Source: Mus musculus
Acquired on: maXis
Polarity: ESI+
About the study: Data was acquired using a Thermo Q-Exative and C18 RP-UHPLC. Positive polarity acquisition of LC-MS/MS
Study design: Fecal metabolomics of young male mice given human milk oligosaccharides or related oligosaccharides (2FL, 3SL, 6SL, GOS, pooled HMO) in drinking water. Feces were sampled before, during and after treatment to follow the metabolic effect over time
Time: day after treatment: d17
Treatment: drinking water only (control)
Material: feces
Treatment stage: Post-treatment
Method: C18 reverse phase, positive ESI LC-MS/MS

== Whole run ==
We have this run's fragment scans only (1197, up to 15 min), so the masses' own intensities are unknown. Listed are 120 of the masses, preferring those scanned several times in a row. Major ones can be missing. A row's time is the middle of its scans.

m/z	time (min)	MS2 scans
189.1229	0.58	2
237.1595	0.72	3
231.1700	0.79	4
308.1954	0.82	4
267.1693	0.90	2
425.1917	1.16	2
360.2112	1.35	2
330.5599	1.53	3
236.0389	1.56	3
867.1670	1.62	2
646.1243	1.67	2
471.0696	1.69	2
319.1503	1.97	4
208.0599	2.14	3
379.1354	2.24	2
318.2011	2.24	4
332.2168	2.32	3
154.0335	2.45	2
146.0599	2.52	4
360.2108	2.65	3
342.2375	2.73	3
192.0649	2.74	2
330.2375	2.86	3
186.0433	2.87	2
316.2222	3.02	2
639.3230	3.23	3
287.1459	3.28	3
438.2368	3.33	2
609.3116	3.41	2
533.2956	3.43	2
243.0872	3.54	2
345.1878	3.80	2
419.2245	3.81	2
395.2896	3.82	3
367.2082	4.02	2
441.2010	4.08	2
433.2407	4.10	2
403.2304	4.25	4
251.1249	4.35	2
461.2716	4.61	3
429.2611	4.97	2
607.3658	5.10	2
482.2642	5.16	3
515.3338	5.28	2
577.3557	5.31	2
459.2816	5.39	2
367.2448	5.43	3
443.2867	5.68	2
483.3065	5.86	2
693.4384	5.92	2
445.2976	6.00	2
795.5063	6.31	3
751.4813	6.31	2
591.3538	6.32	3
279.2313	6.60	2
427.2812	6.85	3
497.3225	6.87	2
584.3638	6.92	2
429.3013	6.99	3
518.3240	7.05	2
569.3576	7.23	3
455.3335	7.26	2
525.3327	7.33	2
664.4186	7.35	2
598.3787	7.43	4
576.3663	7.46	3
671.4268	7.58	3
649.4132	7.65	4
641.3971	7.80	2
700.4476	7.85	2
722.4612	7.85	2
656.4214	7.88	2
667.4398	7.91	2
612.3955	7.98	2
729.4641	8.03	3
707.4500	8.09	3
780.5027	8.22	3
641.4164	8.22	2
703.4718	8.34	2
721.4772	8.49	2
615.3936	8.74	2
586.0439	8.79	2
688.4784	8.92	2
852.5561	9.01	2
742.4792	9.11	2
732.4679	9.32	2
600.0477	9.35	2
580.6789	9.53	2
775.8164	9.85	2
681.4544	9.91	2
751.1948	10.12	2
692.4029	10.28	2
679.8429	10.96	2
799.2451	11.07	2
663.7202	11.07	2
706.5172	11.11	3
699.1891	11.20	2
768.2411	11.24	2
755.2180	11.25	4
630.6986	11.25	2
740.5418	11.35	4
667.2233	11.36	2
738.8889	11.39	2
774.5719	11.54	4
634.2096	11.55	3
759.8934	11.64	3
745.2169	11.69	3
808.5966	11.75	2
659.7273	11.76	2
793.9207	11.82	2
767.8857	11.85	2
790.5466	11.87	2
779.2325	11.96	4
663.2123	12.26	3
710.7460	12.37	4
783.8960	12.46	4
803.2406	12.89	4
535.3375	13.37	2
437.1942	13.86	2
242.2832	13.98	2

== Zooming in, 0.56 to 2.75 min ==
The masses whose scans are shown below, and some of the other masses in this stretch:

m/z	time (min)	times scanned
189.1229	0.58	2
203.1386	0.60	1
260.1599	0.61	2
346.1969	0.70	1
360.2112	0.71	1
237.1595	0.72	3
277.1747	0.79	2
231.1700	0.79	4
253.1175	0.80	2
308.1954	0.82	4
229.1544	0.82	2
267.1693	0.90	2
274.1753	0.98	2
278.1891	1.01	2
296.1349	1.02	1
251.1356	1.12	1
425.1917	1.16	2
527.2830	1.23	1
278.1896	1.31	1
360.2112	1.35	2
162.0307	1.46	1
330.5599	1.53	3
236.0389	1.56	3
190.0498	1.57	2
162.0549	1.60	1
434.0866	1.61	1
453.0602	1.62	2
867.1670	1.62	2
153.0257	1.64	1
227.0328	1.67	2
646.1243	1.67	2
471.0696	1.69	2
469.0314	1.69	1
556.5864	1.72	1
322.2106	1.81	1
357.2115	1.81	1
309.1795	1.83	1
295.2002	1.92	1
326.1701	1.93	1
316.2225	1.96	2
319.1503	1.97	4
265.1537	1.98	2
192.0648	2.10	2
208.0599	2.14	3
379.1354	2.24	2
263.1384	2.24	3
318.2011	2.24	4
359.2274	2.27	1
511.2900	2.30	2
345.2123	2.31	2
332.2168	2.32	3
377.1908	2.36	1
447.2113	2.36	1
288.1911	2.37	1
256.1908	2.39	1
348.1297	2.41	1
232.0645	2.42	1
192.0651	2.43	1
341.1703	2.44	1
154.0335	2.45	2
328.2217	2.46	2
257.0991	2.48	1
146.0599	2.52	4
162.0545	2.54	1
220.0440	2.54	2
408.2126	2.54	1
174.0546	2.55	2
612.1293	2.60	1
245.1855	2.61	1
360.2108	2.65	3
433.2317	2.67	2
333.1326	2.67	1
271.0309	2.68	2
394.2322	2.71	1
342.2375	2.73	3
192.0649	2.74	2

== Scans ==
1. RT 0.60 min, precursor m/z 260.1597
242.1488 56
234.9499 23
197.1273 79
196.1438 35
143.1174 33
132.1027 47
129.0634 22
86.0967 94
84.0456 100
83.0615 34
Ion C11H22N3O4+, likely [M+H]+ of C11H21N3O4; structure open. Estimated probability 0.98.
Peaks: 242.1488 C11H20N3O3+ (loss of H2O); 197.1273 C10H17N2O2+ (loss of CH5NO2); 196.1438 C10H18N3O+ (loss of CH2O2 + H2O); 143.1174 C7H15N2O+ (loss of C4H7NO3); 132.1027 C6H14NO2+ (loss of C5H8N2O2); 86.0967 C5H12N+ (loss of C6H10N2O4); 84.0456 C4H6NO+ (loss of C7H16N2O3); 83.0615 C4H7N2+ (loss of C7H15NO4)
Candidates for C11H21N3O4 [M+H]+, with the chance of each: 0.25 Gln-Leu, CC(C)CC(NC(=O)C(N)CCC(N)=O)C(=O)O; 0.12 Gln-Ile, CCC(C)C(NC(=O)C(N)CCC(N)=O)C(=O)O; 0.63 not listed

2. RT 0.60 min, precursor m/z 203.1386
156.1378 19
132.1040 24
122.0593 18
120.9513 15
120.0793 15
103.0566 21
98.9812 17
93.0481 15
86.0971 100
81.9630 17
Tentative composition C9H19N2O3+. Much of the strong signal is not assigned to this ion.

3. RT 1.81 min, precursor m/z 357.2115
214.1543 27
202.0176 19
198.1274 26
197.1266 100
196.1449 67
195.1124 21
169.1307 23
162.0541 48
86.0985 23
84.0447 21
Tentative composition C16H29N4O5+. A better scan would help confirm this.

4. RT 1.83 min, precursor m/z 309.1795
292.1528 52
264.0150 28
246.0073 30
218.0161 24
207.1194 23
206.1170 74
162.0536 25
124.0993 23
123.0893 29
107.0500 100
Tentative composition C16H25N2O4+. A better scan would help confirm this. Much of the strong signal is not assigned to this ion.

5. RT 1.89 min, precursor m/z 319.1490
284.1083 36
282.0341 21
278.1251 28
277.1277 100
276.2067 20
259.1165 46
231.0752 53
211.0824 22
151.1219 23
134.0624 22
Tentative composition C14H19N6O3+. A better scan would help confirm this.

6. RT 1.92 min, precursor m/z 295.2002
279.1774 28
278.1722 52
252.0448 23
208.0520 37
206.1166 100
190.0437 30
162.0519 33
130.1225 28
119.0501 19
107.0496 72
Ion formula C16H27N2O3+; adduct and structure open. A better scan would help confirm this. Much of the strong signal is not assigned to this ion.

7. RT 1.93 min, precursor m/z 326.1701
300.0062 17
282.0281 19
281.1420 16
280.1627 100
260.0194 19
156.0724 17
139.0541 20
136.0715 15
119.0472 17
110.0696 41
Precursor loses CH2O2 to 280.1627. No formula scored well. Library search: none.

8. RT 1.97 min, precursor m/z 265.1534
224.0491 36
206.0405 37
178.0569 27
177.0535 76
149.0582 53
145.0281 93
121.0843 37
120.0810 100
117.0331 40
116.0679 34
Ion formula C14H21N2O3+; adduct and structure open. A better scan would help confirm this. Much of the strong signal is not assigned to this ion.

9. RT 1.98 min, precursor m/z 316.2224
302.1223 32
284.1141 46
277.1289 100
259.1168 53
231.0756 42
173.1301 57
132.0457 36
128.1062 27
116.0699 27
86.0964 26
Tentative composition C15H30N3O4+. This spectrum alone may not be enough to confirm it. Much of the strong signal is not assigned to this ion.

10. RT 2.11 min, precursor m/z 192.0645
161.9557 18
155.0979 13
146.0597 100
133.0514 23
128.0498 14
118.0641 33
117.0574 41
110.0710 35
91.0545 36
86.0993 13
Tentative composition C10H10NO3+. Estimated probability 0.84.
Peaks: 146.0597 C9H8NO+ (loss of CH2O2); 128.0498 C9H6N+ (loss of CH2O2 + H2O); 118.0641 C8H8N+ (loss of C2H2O3); 91.0545 C7H7+ (loss of C3H3NO3)

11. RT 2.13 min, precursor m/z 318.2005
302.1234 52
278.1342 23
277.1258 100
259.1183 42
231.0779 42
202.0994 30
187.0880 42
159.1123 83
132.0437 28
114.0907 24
Tentative composition C14H28N3O5+. This spectrum alone may not be enough to confirm it. Much of the strong signal is not assigned to this ion.

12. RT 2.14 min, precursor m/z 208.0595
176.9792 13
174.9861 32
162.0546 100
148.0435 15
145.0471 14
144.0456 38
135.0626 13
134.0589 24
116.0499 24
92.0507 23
Tentative composition C10H10NO4+. Estimated probability 0.79.
Peaks: 162.0546 C9H8NO2+ (loss of CH2O2); 144.0456 C9H6NO+ (loss of CH2O2 + H2O); 134.0589 C8H8NO+ (loss of C2H2O3); 116.0499 C8H6N+ (loss of C2H4O4); 92.0507 C6H6N+ (loss of C4H4O4)

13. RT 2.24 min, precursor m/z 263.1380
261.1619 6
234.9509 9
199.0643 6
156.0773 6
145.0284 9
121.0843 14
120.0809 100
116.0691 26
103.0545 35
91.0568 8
Ion C14H19N2O3+, likely [M+H]+ of C14H18N2O3; structure open. Estimated probability 0.82. Likely class: Carboxylic acids and derivatives.
Peaks: 145.0284 C9H5O2+ (loss of C5H14N2O); 120.0809 C8H10N+ (loss of C6H9NO3); 103.0545 C8H7+ (loss of C6H12N2O3)

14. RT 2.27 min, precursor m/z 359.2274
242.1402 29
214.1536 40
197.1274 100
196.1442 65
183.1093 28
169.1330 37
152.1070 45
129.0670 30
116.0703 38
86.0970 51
Ion C16H31N4O5+, likely [M+H]+ of C16H30N4O5; structure open. A better scan would help confirm this. Estimated probability 0.87.
Peaks: 242.1402 C12H20NO4+ (loss of C4H11N3O); 214.1536 C10H20N3O2+ (loss of C6H11NO3); 197.1274 C10H17N2O2+ (loss of C6H14N2O3); 196.1442 C10H18N3O+ (loss of C6H13NO4); 183.1093 C4H15N4O4+ (loss of C12H16O); 169.1330 C9H17N2O+ (loss of C7H14N2O4); 152.1070 C9H14NO+; 129.0670 C5H9N2O2+; 116.0703 C5H10NO2+; 86.0970 C5H12N+
Candidates for C16H30N4O5 [M+H]+, with the chance of each: 0.12 Gln-Leu-Val, CC(C)CC(NC(=O)C(N)CCC(N)=O)C(=O)NC(C(=O)O)C(C)C; 0.03 Gln-Ile-Val, CCC(C)C(NC(=O)C(N)CCC(N)=O)C(=O)NC(C(=O)O)C(C)C; 0.85 not listed

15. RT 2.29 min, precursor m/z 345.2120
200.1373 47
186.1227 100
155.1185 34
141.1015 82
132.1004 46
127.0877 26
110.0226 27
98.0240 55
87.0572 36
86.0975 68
Ion C15H29N4O5+, likely [M+H]+ of C15H28N4O5; structure open. A better scan would help confirm this. Estimated probability 0.88.
Peaks: 186.1227 C8H16N3O2+ (loss of C7H13NO3); 155.1185 C8H15N2O+ (loss of C7H14N2O4); 141.1015 C7H13N2O+; 127.0877 C6H11N2O+; 98.0240 C4H4NO2+; 86.0975 C5H12N+
Candidates for C15H28N4O5 [M+H]+, with the chance of each: 0.15 Asn-Val-Leu, CC(C)CC(NC(=O)C(NC(=O)C(N)CC(N)=O)C(C)C)C(=O)O; 0.04 Asn-Val-Ile, CCC(C)C(NC(=O)C(NC(=O)C(N)CC(N)=O)C(C)C)C(=O)O; 0.81 not listed

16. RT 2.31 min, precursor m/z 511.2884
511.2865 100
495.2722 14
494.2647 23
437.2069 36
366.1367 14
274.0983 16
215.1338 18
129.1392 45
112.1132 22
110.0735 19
Low-mass fragments fit 129.1392 C7H17N2+, 112.1132 C7H14N+. No formula scored well. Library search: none.

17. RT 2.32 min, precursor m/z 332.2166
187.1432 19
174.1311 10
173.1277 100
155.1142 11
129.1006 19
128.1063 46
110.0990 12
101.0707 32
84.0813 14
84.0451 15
Ion C15H30N3O5+, likely [M+H]+ of C15H29N3O5; structure open. Estimated probability 0.92.
Peaks: 187.1432 C9H19N2O2+ (loss of C6H11NO3); 173.1277 C8H17N2O2+ (loss of C7H13NO3); 128.1063 C7H14NO+; 101.0707 C4H9N2O+; 84.0813 C5H10N+; 84.0451 C4H6NO+
Candidates for C15H29N3O5 [M+H]+, with the chance of each: 0.19 Thr-Val-Ile, CCC(C)C(NC(=O)C(NC(=O)C(N)C(C)O)C(C)C)C(=O)O; 0.17 Thr-Val-Leu, CC(C)CC(NC(=O)C(NC(=O)C(N)C(C)O)C(C)C)C(=O)O; 0.64 not listed

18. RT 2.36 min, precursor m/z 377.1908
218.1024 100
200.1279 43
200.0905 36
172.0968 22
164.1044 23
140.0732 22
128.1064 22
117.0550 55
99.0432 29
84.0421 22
Low-mass fragments fit 117.0550 C5H9O3+. No formula scored well. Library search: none.

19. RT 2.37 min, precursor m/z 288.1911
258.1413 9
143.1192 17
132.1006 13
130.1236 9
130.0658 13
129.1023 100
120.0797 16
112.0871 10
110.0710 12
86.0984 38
Ion C13H26N3O4+, likely [M+H]+ of C13H25N3O4; structure open. Estimated probability 0.80.
Peaks: 132.1006 C6H14NO2+ (loss of C7H12N2O2); 130.1236 C7H16NO+ (loss of C6H10N2O3); 130.0658 C9H8N+; 129.1023 C6H13N2O+ (loss of C7H13NO3); 120.0797 C8H10N+; 112.0871 C5H10N3+ (loss of C8H16O4); 110.0710 C5H8N3+ (loss of C8H18O4)
Candidates for C13H25N3O4 [M+H]+, with the chance of each: 0.15 Gly-Val-Leu, CC(C)CC(NC(=O)C(NC(=O)CN)C(C)C)C(=O)O; 0.09 Gly-Val-Ile, CCC(C)C(NC(=O)C(NC(=O)CN)C(C)C)C(=O)O; 0.07 Gly-Ile-Val, CCC(C)C(NC(=O)CN)C(=O)NC(C(=O)O)C(C)C; 0.06 Val-Gly-Ile, CCC(C)C(NC(=O)CNC(=O)C(N)C(C)C)C(=O)O; 0.63 not listed

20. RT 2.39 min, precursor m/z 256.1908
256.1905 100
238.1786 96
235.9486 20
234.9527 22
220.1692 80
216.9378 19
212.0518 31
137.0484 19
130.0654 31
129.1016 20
Ion formula C14H26NO3+; adduct and structure open.

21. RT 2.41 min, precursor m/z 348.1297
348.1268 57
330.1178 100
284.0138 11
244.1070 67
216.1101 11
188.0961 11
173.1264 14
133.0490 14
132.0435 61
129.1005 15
Precursor loses H2O to 330.1178. No formula scored well. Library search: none.

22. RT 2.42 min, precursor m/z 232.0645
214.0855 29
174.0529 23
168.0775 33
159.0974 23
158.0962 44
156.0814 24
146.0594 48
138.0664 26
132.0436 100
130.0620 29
Low-mass fragments fit 158.0962 C11H12N+, 156.0814 C11H10N+. No formula scored well. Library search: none.

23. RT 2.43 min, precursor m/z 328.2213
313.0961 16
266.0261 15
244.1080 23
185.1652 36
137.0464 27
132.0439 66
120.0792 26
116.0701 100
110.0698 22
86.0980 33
Tentative composition C16H30N3O4+. A better scan would help confirm this. Estimated probability 0.77.
Peaks: 185.1652 C10H21N2O+ (loss of C6H9NO3); 132.0439 C8H6NO+; 116.0701 C5H10NO2+
Candidates for C16H29N3O4 [M+H]+, with the chance of each: 0.10 Ile-Val-Pro, CCC(C)C(N)C(=O)NC(C(=O)N1CCCC1C(=O)O)C(C)C; 0.09 Val-Ile-Pro, CCC(C)C(NC(=O)C(N)C(C)C)C(=O)N1CCCC1C(=O)O; 0.09 Leu-Val-Pro, CC(C)CC(N)C(=O)NC(C(=O)N1CCCC1C(=O)O)C(C)C; 0.06 Val-Leu-Pro, CC(C)CC(NC(=O)C(N)C(C)C)C(=O)N1CCCC1C(=O)O; 0.66 not listed

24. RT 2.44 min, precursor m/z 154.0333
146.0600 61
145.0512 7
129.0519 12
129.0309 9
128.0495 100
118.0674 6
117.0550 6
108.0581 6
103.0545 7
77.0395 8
Low-mass fragments fit 77.0395 C6H5+. No formula scored well. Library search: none.

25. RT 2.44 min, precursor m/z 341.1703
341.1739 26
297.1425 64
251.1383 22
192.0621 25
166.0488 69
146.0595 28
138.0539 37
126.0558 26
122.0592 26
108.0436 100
Low-mass fragments fit 126.0558 C6H8NO2+. Candidate ion formulas, none certain: C16H25N2O6+ 0.22. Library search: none.

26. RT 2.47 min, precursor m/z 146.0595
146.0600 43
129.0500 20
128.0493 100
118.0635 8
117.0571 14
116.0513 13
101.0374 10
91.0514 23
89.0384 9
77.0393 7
Ion formula C9H8NO+; adduct and structure open. A better scan would help confirm this. Estimated probability 0.98.
Peaks: 146.0600 C9H8NO+ (precursor); 128.0493 C9H6N+ (loss of H2O); 101.0374 C8H5+ (loss of CH3NO); 89.0384 C7H5+ (loss of C2H3NO); 77.0393 C6H5+ (loss of C3H3NO)

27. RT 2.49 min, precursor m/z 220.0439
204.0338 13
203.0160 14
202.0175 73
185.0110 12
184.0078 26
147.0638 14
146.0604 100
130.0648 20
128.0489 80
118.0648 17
Ion C11H10NO2S+, likely [M+H]+ of C11H9NO2S; structure open. A better scan would help confirm this. Estimated probability 0.74.
Peaks: 203.0160 C11H7O2S+ (loss of NH3); 146.0604 C9H8NO+ (loss of C2H2OS); 130.0648 C9H8N+ (loss of C2H2O2S); 128.0489 C9H6N+ (loss of C2H4O2S); 118.0648 C8H8N+ (loss of C3H2O2S)

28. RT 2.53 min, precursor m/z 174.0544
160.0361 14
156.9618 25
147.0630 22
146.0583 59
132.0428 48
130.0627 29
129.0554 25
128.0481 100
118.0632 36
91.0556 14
Ion C10H8NO2+, likely [M+H]+ of C10H7NO2; structure open. Much of the strong signal is not assigned to this ion.

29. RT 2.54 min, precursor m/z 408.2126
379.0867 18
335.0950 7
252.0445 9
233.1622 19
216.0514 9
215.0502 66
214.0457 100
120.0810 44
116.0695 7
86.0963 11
Tentative composition C20H30N3O6+. A better scan would help confirm this. Estimated probability 0.71.
Peaks: 214.0457 C7H8N3O5+ (loss of C13H22O); 120.0810 C8H10N+; 116.0695 C5H10NO2+; 86.0963 C5H12N+
Candidates for C20H29N3O6 [M+H]+, with the chance of each: 0.05 Phe-Ile-Glu, CCC(C)C(NC(=O)C(N)Cc1ccccc1)C(=O)NC(CCC(=O)O)C(=O)O; 0.05 Phe-Glu-Ile, CCC(C)C(NC(=O)C(CCC(=O)O)NC(=O)C(N)Cc1ccccc1)C(=O)O; 0.04 Phe-Leu-Glu, CC(C)CC(NC(=O)C(N)Cc1ccccc1)C(=O)NC(CCC(=O)O)C(=O)O; 0.86 not listed

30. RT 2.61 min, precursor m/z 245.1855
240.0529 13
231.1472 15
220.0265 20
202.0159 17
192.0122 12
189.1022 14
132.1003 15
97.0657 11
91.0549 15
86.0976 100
Tentative composition C12H25N2O3+. A better scan would help confirm this. Much of the strong signal is not assigned to this ion.

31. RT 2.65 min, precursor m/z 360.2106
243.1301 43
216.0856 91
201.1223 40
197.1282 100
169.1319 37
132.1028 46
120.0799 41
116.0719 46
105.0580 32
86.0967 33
Ion C16H30N3O6+, likely [M+H]+ of C16H29N3O6; structure open. A better scan would help confirm this. Estimated probability 0.81.
Peaks: 216.0856 C9H14NO5+ (loss of C7H16N2O); 201.1223 C9H17N2O3+ (loss of C7H13NO3); 197.1282 C10H17N2O2+ (loss of C6H13NO4); 132.1028 C6H14NO2+; 120.0799 C8H10N+; 116.0719 C5H10NO2+; 86.0967 C5H12N+

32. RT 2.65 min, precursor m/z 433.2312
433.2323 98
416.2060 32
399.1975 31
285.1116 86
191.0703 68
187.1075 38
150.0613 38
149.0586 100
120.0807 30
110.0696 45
Tentative composition C23H33N2O6+. A better scan would help confirm this. Estimated probability 0.71.
Peaks: 433.2323 C23H33N2O6+ (precursor); 416.2060 C23H30NO6+ (loss of NH3); 285.1116 C17H17O4+ (loss of C6H16N2O2); 191.0703 C11H11O3+; 187.1075 C8H15N2O3+; 149.0586 C9H9O2+; 120.0807 C8H10N+

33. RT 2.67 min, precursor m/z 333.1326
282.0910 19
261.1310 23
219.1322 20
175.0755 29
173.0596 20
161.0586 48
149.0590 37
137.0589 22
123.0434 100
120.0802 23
No formula scored well. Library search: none.

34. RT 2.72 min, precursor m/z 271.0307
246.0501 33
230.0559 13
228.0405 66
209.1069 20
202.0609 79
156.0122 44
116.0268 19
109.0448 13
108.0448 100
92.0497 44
Likely sulfamethizole, Cc1nnc(NS(=O)(=O)c2ccc(N)cc2)s1 (C9H10N4O2S2, [M+H]+). Much of the strong signal is not assigned to this ion.

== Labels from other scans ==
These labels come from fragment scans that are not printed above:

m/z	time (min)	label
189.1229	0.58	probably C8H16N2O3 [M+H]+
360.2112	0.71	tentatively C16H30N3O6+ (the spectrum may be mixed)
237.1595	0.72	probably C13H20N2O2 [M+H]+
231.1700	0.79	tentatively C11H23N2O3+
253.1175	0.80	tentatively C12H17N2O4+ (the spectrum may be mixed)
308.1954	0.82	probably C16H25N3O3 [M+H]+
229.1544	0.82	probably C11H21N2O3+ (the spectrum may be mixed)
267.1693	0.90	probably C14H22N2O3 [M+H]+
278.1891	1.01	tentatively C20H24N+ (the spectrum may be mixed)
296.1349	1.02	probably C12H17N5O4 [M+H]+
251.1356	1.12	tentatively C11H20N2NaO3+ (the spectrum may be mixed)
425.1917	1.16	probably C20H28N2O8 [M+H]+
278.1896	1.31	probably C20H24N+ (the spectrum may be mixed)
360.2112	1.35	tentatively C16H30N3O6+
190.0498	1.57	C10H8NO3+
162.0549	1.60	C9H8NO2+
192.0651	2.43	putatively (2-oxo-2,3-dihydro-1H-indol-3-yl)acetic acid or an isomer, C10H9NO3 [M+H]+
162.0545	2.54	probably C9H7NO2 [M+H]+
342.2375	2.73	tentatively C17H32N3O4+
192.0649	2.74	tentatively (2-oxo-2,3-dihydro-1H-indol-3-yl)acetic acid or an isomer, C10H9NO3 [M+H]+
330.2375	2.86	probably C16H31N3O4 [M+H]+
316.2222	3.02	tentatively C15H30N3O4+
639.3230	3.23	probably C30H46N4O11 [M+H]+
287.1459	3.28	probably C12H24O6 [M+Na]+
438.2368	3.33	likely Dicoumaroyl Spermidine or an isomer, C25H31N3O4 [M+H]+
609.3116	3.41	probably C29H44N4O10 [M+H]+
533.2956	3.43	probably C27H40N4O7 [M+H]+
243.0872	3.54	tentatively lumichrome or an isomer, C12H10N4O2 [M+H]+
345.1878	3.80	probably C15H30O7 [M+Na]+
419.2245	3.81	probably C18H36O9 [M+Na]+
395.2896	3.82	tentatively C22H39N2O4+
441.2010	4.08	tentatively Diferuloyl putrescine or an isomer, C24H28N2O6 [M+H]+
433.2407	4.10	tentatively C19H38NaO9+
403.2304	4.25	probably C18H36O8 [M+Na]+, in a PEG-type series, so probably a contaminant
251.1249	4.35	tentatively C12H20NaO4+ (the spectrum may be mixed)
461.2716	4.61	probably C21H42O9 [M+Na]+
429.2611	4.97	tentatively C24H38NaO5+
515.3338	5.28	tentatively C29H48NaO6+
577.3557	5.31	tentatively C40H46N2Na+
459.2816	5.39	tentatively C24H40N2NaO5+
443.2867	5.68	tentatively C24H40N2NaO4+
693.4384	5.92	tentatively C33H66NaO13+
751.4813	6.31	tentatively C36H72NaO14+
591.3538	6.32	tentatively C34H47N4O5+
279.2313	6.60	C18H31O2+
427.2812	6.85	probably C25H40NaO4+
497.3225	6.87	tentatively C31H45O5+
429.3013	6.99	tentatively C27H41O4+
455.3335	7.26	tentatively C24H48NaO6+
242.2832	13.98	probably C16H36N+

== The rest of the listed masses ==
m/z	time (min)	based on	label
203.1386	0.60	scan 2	tentatively C9H19N2O3+ (the spectrum may be mixed)
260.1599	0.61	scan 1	probably C11H21N3O4 [M+H]+
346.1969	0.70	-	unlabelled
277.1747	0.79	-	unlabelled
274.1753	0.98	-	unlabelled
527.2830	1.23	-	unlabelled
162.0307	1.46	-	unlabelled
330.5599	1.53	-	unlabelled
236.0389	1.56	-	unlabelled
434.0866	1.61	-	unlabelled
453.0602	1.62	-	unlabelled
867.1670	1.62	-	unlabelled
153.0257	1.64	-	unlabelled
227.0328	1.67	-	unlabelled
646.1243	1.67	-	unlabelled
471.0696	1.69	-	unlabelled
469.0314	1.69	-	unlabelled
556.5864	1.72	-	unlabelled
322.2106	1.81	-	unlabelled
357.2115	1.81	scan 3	tentatively C16H29N4O5+
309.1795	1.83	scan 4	tentatively C16H25N2O4+ (the spectrum may be mixed)
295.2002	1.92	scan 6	probably C16H27N2O3+ (the spectrum may be mixed)
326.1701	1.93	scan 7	unlabelled
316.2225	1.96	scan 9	tentatively C15H30N3O4+ (the spectrum may be mixed)
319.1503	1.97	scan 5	tentatively C14H19N6O3+
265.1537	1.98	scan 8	probably C14H21N2O3+ (the spectrum may be mixed)
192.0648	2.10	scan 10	tentatively C10H10NO3+
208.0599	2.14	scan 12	tentatively C10H10NO4+
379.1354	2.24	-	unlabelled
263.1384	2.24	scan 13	probably C14H18N2O3 [M+H]+
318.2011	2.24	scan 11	tentatively C14H28N3O5+ (the spectrum may be mixed)
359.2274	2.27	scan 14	probably C16H30N4O5 [M+H]+
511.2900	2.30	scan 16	unlabelled
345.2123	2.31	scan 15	probably C15H28N4O5 [M+H]+
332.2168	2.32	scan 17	probably C15H29N3O5 [M+H]+
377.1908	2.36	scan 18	unlabelled
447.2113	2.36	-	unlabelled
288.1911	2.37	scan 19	probably C13H25N3O4 [M+H]+
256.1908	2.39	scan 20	probably C14H26NO3+
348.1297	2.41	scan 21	unlabelled
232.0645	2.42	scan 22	unlabelled
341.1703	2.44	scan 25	unlabelled
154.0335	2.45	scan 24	unlabelled
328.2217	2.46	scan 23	tentatively C16H30N3O4+
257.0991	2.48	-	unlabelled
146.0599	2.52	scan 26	probably C9H8NO+
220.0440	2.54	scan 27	probably C11H9NO2S [M+H]+
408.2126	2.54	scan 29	tentatively C20H30N3O6+
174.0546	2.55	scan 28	probably C10H7NO2 [M+H]+ (the spectrum may be mixed)
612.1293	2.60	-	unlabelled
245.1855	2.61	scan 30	tentatively C12H25N2O3+ (the spectrum may be mixed)
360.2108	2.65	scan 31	probably C16H29N3O6 [M+H]+
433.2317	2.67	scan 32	tentatively C23H33N2O6+
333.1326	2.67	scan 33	unlabelled
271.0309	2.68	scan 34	likely sulfamethizole, C9H10N4O2S2 [M+H]+ (the spectrum may be mixed), often an added standard
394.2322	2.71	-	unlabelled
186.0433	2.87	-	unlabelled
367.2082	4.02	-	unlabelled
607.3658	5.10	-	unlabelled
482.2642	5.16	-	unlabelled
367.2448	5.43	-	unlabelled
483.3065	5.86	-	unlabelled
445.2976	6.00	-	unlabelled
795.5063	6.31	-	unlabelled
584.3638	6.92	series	likely an ethoxylated polymer, one of a series 44.026 Da apart in neutral mass
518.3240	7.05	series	likely an ethoxylated polymer, one of a series 44.026 Da apart in neutral mass
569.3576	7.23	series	likely an ethoxylated polymer, one of a series 44.026 Da apart in neutral mass
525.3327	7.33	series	likely an ethoxylated polymer, one of a series 44.026 Da apart in neutral mass
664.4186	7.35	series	likely an ethoxylated polymer, one of a series 44.026 Da apart in neutral mass
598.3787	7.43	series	likely an ethoxylated polymer, one of a series 44.026 Da apart in neutral mass
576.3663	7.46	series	likely an ethoxylated polymer, one of a series 44.026 Da apart in neutral mass
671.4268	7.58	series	likely an ethoxylated polymer, one of a series 44.026 Da apart in neutral mass
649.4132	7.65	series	likely an ethoxylated polymer, one of a series 44.026 Da apart in neutral mass
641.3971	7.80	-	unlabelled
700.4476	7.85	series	likely an ethoxylated polymer, one of a series 44.026 Da apart in neutral mass
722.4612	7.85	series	likely an ethoxylated polymer, one of a series 44.026 Da apart in neutral mass
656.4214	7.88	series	likely an ethoxylated polymer, one of a series 44.026 Da apart in neutral mass
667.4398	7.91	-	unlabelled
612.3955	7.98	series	likely an ethoxylated polymer, one of a series 44.026 Da apart in neutral mass
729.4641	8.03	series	likely an ethoxylated polymer, one of a series 44.026 Da apart in neutral mass
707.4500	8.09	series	likely an ethoxylated polymer, one of a series 44.026 Da apart in neutral mass
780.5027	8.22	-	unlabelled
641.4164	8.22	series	likely an ethoxylated polymer, one of a series 44.026 Da apart in neutral mass
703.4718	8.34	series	likely an ethoxylated polymer, one of a series 44.026 Da apart in neutral mass
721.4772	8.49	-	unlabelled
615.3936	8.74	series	likely an ethoxylated polymer, one of a series 44.026 Da apart in neutral mass
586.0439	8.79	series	likely an ethoxylated polymer, one of a series 44.026 Da apart in neutral mass
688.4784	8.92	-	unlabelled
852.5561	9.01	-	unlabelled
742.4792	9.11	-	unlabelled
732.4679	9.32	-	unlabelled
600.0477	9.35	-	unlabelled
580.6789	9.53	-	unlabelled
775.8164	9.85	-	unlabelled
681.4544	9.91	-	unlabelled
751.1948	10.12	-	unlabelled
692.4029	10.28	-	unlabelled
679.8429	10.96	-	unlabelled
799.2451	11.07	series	likely an ethoxylated polymer, one of a series 44.026 Da apart in neutral mass
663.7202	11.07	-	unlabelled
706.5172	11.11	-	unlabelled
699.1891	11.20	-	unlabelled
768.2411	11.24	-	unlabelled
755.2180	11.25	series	likely an ethoxylated polymer, one of a series 44.026 Da apart in neutral mass
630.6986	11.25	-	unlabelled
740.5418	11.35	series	likely an ethoxylated polymer, one of a series 44.026 Da apart in neutral mass
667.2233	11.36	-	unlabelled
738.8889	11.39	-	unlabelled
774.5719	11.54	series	likely an ethoxylated polymer, one of a series 44.026 Da apart in neutral mass
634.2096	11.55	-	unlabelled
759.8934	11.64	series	likely an ethoxylated polymer, one of a series 44.026 Da apart in neutral mass
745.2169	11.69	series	likely an ethoxylated polymer, one of a series 44.026 Da apart in neutral mass
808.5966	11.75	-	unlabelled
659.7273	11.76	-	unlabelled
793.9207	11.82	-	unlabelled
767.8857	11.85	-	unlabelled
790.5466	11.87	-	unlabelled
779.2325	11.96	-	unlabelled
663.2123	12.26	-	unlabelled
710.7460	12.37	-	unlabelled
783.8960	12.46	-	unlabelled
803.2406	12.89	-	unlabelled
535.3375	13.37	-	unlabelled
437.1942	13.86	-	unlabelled